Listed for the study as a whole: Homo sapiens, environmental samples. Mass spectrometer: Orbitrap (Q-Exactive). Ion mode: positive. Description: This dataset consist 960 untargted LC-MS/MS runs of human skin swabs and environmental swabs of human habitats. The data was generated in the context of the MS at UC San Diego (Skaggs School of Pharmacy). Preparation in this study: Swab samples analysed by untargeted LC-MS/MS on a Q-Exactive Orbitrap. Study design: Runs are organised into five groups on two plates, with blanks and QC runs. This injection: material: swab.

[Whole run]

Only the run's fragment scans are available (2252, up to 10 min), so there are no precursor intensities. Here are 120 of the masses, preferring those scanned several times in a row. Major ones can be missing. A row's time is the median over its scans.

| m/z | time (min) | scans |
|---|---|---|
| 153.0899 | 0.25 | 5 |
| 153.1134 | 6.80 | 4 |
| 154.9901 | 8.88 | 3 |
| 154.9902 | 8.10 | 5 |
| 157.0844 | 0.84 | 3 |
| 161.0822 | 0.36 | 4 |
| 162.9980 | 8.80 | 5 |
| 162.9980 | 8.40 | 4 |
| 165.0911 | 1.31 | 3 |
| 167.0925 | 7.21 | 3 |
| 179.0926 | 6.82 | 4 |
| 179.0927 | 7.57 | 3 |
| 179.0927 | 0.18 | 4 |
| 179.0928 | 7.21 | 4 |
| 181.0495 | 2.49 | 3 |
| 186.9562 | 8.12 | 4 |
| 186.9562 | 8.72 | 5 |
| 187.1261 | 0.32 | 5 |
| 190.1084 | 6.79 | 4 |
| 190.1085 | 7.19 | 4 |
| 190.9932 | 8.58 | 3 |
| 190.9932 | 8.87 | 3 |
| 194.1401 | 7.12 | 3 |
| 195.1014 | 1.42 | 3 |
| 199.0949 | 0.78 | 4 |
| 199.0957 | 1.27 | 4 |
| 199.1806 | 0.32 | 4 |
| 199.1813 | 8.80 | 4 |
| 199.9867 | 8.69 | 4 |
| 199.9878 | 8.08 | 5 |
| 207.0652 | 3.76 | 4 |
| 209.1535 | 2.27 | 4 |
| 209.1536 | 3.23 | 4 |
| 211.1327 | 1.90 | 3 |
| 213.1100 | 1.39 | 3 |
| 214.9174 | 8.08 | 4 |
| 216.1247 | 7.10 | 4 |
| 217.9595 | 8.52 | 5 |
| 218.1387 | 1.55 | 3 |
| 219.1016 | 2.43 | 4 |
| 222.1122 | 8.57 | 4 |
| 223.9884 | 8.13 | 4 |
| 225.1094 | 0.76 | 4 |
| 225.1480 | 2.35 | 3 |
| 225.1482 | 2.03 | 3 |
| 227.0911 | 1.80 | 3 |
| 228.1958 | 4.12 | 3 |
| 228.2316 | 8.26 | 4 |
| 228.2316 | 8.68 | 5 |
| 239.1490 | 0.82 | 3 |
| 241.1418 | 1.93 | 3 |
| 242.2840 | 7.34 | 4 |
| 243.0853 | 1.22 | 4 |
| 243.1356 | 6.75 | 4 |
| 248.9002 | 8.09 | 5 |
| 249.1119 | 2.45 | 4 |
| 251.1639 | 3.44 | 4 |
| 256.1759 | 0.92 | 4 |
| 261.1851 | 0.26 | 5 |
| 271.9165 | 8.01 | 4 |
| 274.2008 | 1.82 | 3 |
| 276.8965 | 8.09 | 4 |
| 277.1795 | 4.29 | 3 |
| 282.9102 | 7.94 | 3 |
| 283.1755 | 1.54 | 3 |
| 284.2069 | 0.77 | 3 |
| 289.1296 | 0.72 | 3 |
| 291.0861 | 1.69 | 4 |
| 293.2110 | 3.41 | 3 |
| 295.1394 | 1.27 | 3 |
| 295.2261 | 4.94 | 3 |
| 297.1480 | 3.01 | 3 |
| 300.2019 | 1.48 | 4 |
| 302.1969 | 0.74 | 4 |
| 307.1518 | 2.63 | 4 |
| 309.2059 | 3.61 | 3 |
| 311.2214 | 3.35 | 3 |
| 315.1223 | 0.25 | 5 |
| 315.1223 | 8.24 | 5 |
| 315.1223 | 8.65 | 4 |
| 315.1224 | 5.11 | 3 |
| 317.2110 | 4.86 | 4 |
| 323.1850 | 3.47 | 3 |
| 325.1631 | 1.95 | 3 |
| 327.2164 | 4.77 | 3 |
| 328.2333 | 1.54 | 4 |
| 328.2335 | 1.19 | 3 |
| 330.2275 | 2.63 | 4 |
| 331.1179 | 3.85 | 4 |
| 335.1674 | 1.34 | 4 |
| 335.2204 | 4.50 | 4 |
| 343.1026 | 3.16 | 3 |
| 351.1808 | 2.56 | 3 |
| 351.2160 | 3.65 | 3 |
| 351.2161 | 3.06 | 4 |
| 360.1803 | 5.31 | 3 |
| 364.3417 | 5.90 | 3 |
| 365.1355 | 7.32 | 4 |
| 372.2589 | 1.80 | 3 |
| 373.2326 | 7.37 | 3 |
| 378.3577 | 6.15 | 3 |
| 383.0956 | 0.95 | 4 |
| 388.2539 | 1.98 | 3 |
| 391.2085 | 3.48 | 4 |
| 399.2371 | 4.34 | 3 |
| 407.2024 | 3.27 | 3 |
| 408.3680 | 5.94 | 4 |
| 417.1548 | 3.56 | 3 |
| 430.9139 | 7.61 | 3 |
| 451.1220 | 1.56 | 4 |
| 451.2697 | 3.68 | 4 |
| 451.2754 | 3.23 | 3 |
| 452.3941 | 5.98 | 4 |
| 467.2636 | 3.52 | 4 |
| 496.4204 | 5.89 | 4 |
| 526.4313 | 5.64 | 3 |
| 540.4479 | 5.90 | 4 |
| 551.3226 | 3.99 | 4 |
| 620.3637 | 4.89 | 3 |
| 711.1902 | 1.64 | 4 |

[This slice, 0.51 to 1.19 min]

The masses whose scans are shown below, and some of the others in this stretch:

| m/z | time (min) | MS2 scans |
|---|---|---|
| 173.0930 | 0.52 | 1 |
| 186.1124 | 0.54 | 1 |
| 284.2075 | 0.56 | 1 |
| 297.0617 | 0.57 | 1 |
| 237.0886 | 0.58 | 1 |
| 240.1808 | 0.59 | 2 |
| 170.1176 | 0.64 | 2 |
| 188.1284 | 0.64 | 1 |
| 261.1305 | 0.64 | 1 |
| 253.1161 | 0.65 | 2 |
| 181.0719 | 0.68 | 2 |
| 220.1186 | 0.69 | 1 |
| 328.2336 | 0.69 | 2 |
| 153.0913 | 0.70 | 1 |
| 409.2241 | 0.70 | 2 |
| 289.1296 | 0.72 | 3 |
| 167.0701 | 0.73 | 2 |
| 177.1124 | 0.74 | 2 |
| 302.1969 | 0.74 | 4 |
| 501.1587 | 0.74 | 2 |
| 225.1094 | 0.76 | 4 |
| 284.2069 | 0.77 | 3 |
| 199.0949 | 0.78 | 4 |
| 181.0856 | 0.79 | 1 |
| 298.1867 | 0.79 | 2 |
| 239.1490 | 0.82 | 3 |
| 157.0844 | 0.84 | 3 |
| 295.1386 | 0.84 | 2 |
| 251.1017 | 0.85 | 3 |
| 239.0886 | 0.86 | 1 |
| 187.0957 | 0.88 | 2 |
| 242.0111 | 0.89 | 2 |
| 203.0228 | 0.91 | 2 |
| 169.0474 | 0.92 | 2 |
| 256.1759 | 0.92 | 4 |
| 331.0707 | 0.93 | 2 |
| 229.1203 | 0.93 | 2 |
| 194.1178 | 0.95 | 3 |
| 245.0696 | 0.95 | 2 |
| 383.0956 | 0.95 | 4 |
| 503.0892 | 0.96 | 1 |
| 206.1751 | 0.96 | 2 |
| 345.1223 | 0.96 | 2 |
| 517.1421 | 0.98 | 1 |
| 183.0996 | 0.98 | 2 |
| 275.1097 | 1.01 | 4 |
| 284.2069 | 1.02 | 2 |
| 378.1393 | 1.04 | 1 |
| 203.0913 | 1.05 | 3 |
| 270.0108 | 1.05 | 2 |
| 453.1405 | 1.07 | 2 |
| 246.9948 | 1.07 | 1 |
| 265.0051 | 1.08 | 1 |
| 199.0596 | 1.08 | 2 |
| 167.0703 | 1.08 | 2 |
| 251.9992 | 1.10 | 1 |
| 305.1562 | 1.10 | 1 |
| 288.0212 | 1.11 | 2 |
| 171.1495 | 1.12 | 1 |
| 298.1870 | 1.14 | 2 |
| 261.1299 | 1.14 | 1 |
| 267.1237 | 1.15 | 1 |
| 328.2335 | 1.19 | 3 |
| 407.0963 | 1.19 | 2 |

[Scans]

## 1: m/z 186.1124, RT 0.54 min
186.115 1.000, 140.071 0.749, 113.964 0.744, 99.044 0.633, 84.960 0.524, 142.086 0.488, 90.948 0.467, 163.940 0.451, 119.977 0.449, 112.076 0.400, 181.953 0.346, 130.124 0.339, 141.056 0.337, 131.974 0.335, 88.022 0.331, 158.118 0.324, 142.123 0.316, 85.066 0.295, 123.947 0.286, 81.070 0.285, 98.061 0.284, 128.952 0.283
Mass differences fit CO to 158.118, CO2 to 142.123, C2H6O to 140.071. Low-mass fragments fit 112.076 C6H10NO+, 99.044 C5H7O2+, 98.061 C5H8NO+, 81.070 C6H9+. Formula: undetermined. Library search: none.

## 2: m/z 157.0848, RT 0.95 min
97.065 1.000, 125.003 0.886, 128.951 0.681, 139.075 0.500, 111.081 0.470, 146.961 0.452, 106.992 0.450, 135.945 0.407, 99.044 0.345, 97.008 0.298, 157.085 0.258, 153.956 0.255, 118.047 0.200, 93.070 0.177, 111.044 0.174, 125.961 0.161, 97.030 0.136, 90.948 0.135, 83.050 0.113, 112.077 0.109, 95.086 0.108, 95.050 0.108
Mass differences fit H2O to 139.075, CH2O2 to 111.081, C2H6O to 111.044. Low-mass fragments fit 111.081 C7H11O+, 111.044 C6H7O2+, 99.044 C5H7O2+, 97.065 C6H9O+, 95.086 C7H11+, 95.050 C6H7O+, 93.070 C7H9+, 83.050 C5H7O+. Formula: undetermined. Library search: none.

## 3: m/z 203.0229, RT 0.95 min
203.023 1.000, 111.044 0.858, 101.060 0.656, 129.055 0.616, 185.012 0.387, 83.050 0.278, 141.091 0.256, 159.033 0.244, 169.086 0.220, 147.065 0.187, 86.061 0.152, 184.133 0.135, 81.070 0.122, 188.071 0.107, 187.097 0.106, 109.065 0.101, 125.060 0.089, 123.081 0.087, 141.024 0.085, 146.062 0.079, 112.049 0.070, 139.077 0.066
Mass differences fit H2O to 185.012, CO2 to 159.033. Low-mass fragments fit 111.044 C6H7O2+, 86.061 C4H8NO+, 83.050 C5H7O+. Formula: undetermined. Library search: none.

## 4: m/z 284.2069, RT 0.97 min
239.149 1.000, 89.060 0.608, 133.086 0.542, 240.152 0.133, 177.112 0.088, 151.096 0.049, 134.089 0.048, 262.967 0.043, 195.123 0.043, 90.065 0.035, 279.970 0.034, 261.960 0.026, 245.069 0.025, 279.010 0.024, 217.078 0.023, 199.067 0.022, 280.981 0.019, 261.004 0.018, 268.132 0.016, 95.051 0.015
Tentatively 3,6,9,12,15-Pentaoxaheptadecan-1-ol, CCOCCOCCOCCOCCOCCO (C12H26O6, [M+NH4]+). (p = 0.54). Class: Organooxygen compounds.
Possible structures for C12H26O6 [M+NH4]+ (probability):
- 3,6,9,12,15-Pentaoxaheptadecan-1-ol, CCOCCOCCOCCOCCOCCO, p=0.54
- none of these, p=0.46
Peak formulas, by exact mass:
- 89.060 = C4H9O2+
- 133.086 = C6H13O3+
- 151.096 = C6H15O4+
- 195.123 = C8H19O5+
- 239.149 = C10H23O6+

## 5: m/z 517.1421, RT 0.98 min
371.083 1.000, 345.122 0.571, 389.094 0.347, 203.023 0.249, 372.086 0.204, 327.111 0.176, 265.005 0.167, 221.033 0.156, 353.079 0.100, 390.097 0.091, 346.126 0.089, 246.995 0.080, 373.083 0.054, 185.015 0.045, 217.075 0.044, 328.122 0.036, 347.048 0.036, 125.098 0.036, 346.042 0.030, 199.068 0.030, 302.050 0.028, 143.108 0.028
Mass differences fit C6H10O4 to 371.083. Formula candidates: C17H30N2O14P+, score 0.31. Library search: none.

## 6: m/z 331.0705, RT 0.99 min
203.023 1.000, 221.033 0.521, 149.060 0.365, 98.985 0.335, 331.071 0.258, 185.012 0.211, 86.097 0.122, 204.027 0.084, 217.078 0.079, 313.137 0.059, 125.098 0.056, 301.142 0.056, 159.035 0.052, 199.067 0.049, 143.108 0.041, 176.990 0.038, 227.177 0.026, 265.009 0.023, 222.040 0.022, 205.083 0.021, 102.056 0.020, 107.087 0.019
Mass differences fit C6H10O4 to 185.012. Low-mass fragments fit 86.097 C5H12N+. Formula: undetermined. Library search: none.

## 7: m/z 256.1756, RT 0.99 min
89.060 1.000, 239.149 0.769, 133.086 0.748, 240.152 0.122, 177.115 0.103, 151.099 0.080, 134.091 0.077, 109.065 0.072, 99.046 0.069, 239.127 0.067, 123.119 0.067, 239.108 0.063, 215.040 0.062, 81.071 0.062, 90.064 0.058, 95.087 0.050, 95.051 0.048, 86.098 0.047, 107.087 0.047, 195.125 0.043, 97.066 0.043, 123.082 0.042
Ion formula C10H26NO6+; adduct and structure open. This ion alone may not settle the call. (p = 0.98).
Peak formulas, by exact mass:
- 89.060 = C4H9O2+
- 109.065 = C7H9O+
- 133.086 = C6H13O3+
- 239.149 = C10H23O6+

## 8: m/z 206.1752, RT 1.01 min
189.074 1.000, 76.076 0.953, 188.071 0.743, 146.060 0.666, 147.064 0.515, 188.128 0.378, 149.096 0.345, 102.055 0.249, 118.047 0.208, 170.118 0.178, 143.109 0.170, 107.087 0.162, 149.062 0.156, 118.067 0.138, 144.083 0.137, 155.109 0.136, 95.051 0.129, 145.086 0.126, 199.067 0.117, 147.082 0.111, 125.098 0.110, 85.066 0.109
Tentative composition C10H24NO3+. Much of the strong signal is not assigned to this ion.

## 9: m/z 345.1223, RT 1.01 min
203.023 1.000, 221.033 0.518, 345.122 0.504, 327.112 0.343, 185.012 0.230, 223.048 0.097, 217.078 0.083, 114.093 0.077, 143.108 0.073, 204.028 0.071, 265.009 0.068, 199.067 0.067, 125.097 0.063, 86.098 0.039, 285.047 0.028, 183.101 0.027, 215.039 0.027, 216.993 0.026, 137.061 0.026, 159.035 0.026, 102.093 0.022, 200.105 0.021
Mass differences fit H2O to 327.112. Formula candidates: C14H22N2O6P+, score 0.09. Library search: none.

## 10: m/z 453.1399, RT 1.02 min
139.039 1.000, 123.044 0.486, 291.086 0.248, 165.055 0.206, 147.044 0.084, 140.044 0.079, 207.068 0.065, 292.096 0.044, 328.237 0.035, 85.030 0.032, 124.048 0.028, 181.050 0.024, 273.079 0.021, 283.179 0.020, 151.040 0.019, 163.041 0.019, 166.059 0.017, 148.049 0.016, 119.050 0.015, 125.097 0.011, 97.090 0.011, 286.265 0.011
Tentatively Catechin 7-O-glucopyranoside, OCC1OC(Oc2cc(O)c3c(c2)OC(c2ccc(O)c(O)c2)C(O)C3)C(O)C(O)C1O or a related isomer (C21H24O11, [M+H]+). (p = 0.50). Class: Flavonoids.
Peak formulas, by exact mass:
- 123.044 = C7H7O2+
- 139.039 = C7H7O3+
- 147.044 = C9H7O2+
- 165.055 = C9H9O3+
- 291.086 = C15H15O6+

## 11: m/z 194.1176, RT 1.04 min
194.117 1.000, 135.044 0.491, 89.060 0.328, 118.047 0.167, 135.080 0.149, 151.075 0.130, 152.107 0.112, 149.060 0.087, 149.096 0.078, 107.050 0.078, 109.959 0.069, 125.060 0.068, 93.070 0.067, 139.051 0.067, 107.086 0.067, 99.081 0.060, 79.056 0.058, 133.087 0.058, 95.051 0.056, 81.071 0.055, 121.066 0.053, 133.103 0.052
Ion C11H16NO2+, likely [M+H]+ of C11H15NO2; structure open. (p = 0.79).
Peak formulas, by exact mass:
- 93.070 = C7H9+
- 99.081 = C6H11O+
- 107.050 = C7H7O+
- 107.086 = C8H11+
- 125.060 = C7H9O2+
- 135.044 = C8H7O2+
- 149.060 = C9H9O2+
- 149.096 = C10H13O+
- 151.075 = C9H11O2+
- 152.107 = C9H14NO+
- 194.117 = C11H16NO2+ precursor

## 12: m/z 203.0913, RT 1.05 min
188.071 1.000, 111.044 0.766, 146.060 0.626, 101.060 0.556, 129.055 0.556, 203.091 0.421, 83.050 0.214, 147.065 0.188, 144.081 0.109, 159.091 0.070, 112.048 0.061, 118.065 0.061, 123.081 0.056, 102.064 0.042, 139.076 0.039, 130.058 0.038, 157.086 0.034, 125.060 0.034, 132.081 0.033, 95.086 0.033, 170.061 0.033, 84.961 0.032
Tentative composition C9H15O5+. (p = 0.62).
Peak formulas, by exact mass:
- 83.050 = C5H7O+
- 101.060 = C5H9O2+
- 111.044 = C6H7O2+
- 129.055 = C6H9O3+
- 203.091 = C9H15O5+ precursor

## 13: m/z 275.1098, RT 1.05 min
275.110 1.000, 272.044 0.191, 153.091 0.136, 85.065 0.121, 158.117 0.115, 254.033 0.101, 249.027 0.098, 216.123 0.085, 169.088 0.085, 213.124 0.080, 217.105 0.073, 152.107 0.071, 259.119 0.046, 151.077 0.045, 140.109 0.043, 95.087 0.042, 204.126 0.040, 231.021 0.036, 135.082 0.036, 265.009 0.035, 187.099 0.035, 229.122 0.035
Tentative composition C10H20NaO7+. This scan alone may not settle the call.

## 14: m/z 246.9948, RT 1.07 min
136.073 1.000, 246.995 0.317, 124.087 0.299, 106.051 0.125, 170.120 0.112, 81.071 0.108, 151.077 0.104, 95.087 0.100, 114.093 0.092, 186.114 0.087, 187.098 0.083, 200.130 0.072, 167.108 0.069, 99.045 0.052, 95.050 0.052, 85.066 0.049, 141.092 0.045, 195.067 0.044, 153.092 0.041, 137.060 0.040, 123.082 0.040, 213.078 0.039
Formula: undetermined. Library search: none.

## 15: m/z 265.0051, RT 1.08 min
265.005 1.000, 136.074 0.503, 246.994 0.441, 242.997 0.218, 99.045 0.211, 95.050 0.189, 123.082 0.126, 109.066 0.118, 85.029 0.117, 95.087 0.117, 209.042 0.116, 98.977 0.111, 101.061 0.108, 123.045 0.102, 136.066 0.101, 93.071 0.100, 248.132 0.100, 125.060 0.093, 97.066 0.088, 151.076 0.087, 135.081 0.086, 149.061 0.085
Mass differences fit H2O to 246.994. Formula: undetermined. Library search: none.

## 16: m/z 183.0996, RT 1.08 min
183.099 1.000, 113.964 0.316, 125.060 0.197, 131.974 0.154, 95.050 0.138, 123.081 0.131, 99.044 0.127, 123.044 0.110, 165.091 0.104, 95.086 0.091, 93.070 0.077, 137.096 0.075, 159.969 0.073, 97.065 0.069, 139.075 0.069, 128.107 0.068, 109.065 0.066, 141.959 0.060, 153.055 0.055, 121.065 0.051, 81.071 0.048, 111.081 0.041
Mass differences fit H2O to 165.091. Low-mass fragments fit 125.060 C7H9O2+, 123.044 C7H7O2+, 111.081 C7H11O+, 109.065 C7H9O+. Formula: undetermined. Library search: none.

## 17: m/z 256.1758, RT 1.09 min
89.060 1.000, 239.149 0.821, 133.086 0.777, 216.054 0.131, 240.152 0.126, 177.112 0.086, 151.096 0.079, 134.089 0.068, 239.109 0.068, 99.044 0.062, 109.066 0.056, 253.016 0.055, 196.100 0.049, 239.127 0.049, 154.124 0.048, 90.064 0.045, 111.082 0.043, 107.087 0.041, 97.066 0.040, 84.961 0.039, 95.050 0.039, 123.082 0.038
Likely pentaethylene glycol, OCCOCCOCCOCCOCCO (C10H22O6, [M+NH4]+). (p = 0.87). Class: Organooxygen compounds.
Possible structures for C10H22O6 [M+NH4]+ (probability):
- pentaethylene glycol, OCCOCCOCCOCCOCCO, p=0.87
- none of these, p=0.13
Peak formulas, by exact mass:
- 89.060 = C4H9O2+
- 99.044 = C5H7O2+
- 133.086 = C6H13O3+
- 151.096 = C6H15O4+
- 177.112 = C8H17O4+
- 239.149 = C10H23O6+

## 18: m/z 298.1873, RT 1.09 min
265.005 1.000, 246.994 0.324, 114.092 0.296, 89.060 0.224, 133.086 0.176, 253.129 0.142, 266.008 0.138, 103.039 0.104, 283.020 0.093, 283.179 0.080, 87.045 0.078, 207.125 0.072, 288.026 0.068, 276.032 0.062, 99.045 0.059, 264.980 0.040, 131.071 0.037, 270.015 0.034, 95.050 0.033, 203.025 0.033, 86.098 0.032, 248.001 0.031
Tentative composition C12H28NO7+. This scan alone may not settle the call. Much of the strong signal is not assigned to this ion.

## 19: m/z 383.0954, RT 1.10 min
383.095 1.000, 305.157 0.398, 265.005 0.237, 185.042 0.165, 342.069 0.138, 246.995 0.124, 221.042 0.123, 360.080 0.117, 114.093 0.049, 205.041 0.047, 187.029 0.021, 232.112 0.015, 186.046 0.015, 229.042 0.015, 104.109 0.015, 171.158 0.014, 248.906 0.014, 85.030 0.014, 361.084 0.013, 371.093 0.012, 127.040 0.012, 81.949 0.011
Ion formula C15H20NaO10+; adduct and structure open. This scan alone may not settle the call.

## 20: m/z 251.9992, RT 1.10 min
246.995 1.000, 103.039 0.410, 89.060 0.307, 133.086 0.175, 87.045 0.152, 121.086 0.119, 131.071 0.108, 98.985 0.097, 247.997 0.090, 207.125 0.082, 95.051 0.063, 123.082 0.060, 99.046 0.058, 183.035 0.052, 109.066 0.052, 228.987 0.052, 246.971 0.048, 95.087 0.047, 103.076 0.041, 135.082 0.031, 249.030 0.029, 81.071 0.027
Formula: undetermined. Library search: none.

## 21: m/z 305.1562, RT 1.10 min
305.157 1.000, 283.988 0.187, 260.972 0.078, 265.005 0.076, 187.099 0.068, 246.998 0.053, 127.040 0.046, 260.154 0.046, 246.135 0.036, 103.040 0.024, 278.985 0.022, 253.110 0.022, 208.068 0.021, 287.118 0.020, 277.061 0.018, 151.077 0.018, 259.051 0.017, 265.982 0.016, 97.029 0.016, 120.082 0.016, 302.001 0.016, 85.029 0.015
Tentative composition C12H26NaO7+. This ion alone may not settle the call.

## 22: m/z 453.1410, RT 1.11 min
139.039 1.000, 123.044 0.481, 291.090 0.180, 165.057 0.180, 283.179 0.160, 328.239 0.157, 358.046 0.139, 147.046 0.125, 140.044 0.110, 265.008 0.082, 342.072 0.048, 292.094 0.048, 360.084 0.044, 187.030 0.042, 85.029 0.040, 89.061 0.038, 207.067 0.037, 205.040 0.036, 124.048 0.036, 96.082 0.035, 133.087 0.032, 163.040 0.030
Mass differences fit C6H10O5 to 291.090. Formula: undetermined. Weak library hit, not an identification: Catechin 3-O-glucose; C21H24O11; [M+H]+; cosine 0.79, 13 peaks.

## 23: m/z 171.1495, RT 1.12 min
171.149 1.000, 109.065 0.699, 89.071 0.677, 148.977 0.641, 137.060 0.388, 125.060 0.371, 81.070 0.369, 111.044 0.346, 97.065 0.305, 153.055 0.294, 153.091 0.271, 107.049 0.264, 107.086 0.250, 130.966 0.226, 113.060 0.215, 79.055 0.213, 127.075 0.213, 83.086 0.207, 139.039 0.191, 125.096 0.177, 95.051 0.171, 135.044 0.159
Tentative composition C9H19N2O+. This scan alone may not settle the call. Much of the strong signal is not assigned to this ion.

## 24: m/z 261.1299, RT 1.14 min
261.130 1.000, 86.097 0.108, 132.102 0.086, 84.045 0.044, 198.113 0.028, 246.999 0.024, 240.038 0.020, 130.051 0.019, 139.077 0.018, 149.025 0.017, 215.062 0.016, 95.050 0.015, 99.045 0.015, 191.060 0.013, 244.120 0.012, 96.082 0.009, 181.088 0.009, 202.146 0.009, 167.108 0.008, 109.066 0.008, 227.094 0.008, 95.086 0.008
Low-mass fragments fit 95.086 C7H11+. Formula: undetermined. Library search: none.

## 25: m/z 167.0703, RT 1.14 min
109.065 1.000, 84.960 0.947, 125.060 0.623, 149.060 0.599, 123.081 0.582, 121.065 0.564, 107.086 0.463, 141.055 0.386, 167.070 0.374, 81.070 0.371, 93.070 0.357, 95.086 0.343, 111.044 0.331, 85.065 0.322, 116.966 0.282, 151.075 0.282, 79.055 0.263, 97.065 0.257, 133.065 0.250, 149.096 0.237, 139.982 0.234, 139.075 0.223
Ion C9H11O3+, likely [M+H]+ of C9H10O3; structure open. (p = 0.82).
Possible structures for C9H10O3 [M+H]+ (probability):
- 3-phenyllactic acid, O=C(O)C(O)Cc1ccccc1, p=0.06
- 3-[5-(hydroxymethyl)furan-2-yl]-2-methylprop-2-enal, CC(C=O)=Cc1ccc(CO)o1, p=0.04
- none of these, p=0.90
Peak formulas, by exact mass:
- 79.055 = C6H7+
- 81.070 = C6H9+
- 85.065 = C5H9O+
- 93.070 = C7H9+
- 95.086 = C7H11+
- 97.065 = C6H9O+
- 109.065 = C7H9O+
- 111.044 = C6H7O2+
- 121.065 = C8H9O+
- 125.060 = C7H9O2+
- 139.075 = C8H11O2+
- 141.055 = C7H9O3+
- 149.060 = C9H9O2+
- 167.070 = C9H11O3+ precursor

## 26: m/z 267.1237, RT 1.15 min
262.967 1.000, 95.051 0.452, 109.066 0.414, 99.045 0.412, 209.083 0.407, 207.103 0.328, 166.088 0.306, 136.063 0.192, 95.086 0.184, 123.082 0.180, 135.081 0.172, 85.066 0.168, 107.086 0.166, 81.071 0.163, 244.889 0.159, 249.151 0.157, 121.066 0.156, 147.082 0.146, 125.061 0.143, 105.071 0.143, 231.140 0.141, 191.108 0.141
Mass differences fit C2H4O2 to 207.103, C6H10O4 to 121.066, C6H10O5 to 105.071. Low-mass fragments fit 125.061 C7H9O2+, 107.086 C8H11+, 95.086 C7H11+, 81.071 C6H9+. Formula: undetermined. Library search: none.

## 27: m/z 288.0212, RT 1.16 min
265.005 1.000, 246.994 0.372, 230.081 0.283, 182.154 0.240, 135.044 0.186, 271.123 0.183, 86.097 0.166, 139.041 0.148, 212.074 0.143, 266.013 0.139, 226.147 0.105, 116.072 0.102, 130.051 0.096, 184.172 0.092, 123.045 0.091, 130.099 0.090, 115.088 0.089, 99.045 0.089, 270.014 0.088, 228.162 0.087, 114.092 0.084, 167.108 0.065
Low-mass fragments fit 86.097 C5H12N+. Possible markers: 86.097 (leucine or isoleucine immonium). Formula: undetermined. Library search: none.

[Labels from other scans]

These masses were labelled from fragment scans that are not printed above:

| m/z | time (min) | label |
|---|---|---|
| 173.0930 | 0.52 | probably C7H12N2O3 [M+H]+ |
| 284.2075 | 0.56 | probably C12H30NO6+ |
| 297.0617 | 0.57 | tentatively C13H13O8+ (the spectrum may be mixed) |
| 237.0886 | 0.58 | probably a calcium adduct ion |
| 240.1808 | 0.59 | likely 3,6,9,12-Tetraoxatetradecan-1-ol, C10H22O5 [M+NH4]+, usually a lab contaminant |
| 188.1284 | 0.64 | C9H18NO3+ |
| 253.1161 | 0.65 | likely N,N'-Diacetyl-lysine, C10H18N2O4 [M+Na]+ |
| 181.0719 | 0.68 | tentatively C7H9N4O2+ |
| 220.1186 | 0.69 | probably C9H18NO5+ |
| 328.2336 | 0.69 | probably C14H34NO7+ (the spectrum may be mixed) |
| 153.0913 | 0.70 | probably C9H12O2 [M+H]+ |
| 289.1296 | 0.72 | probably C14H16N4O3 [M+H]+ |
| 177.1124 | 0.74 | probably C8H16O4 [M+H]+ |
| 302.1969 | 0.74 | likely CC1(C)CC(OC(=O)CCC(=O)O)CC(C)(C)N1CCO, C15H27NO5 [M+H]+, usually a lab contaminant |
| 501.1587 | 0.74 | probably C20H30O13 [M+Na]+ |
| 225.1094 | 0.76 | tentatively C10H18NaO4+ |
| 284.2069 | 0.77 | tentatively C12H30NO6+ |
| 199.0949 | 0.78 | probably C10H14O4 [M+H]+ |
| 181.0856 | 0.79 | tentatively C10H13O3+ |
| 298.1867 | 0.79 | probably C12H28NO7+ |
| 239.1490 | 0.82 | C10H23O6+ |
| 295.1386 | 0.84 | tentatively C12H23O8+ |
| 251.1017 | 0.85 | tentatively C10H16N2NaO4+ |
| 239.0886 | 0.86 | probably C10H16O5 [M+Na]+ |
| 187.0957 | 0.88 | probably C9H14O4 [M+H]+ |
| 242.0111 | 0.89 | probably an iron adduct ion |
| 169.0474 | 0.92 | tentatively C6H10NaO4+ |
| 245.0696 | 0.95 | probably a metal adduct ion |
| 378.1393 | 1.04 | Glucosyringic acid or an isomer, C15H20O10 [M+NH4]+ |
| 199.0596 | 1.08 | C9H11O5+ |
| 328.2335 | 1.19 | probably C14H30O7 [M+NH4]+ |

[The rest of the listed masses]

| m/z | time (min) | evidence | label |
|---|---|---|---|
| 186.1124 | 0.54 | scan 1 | not assigned |
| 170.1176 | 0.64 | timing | probably [M+NH4]+ of the molecule that gives 153.0913 (C9H12O2) |
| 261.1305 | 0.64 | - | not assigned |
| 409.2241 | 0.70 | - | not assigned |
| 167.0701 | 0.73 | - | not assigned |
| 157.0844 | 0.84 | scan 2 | not assigned |
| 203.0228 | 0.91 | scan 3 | not assigned |
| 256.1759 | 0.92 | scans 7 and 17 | likely pentaethylene glycol, C10H22O6 [M+NH4]+, usually a lab contaminant |
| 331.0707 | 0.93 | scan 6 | not assigned |
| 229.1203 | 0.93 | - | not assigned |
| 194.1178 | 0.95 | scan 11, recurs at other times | probably C11H15NO2 [M+H]+ (perhaps background, or a peak's tail) |
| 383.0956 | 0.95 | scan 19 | probably C15H20NaO10+ |
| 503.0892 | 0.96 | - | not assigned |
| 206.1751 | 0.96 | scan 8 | tentatively C10H24NO3+ (the spectrum may be mixed) |
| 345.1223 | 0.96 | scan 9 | not assigned |
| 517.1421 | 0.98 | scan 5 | not assigned |
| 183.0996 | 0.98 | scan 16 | not assigned |
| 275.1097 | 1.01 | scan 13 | tentatively C10H20NaO7+ |
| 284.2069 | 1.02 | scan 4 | tentatively 3,6,9,12,15-Pentaoxaheptadecan-1-ol, C12H26O6 [M+NH4]+, usually a lab contaminant |
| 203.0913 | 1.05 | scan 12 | tentatively C9H15O5+ |
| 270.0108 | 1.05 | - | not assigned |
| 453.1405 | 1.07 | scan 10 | tentatively Catechin 7-O-glucopyranoside or an isomer, C21H24O11 [M+H]+ |
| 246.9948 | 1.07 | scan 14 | not assigned |
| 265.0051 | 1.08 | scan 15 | not assigned |
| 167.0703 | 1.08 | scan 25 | probably C9H10O3 [M+H]+ |
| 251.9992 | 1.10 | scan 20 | not assigned |
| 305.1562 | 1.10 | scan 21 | tentatively C12H26NaO7+ |
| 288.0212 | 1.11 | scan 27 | not assigned |
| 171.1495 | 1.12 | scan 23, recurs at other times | tentatively C9H19N2O+ (the spectrum may be mixed) (perhaps background, or a peak's tail) |
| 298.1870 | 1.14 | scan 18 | tentatively C12H28NO7+ (the spectrum may be mixed) |
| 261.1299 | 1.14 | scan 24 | not assigned |
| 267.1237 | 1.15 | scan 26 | not assigned |
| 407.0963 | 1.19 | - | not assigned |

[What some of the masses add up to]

- At 0.70 min, 2 masses probably come from one molecule, C9H12O2: 153.0913 [M+H]+ and 170.1176 [M+NH4]+.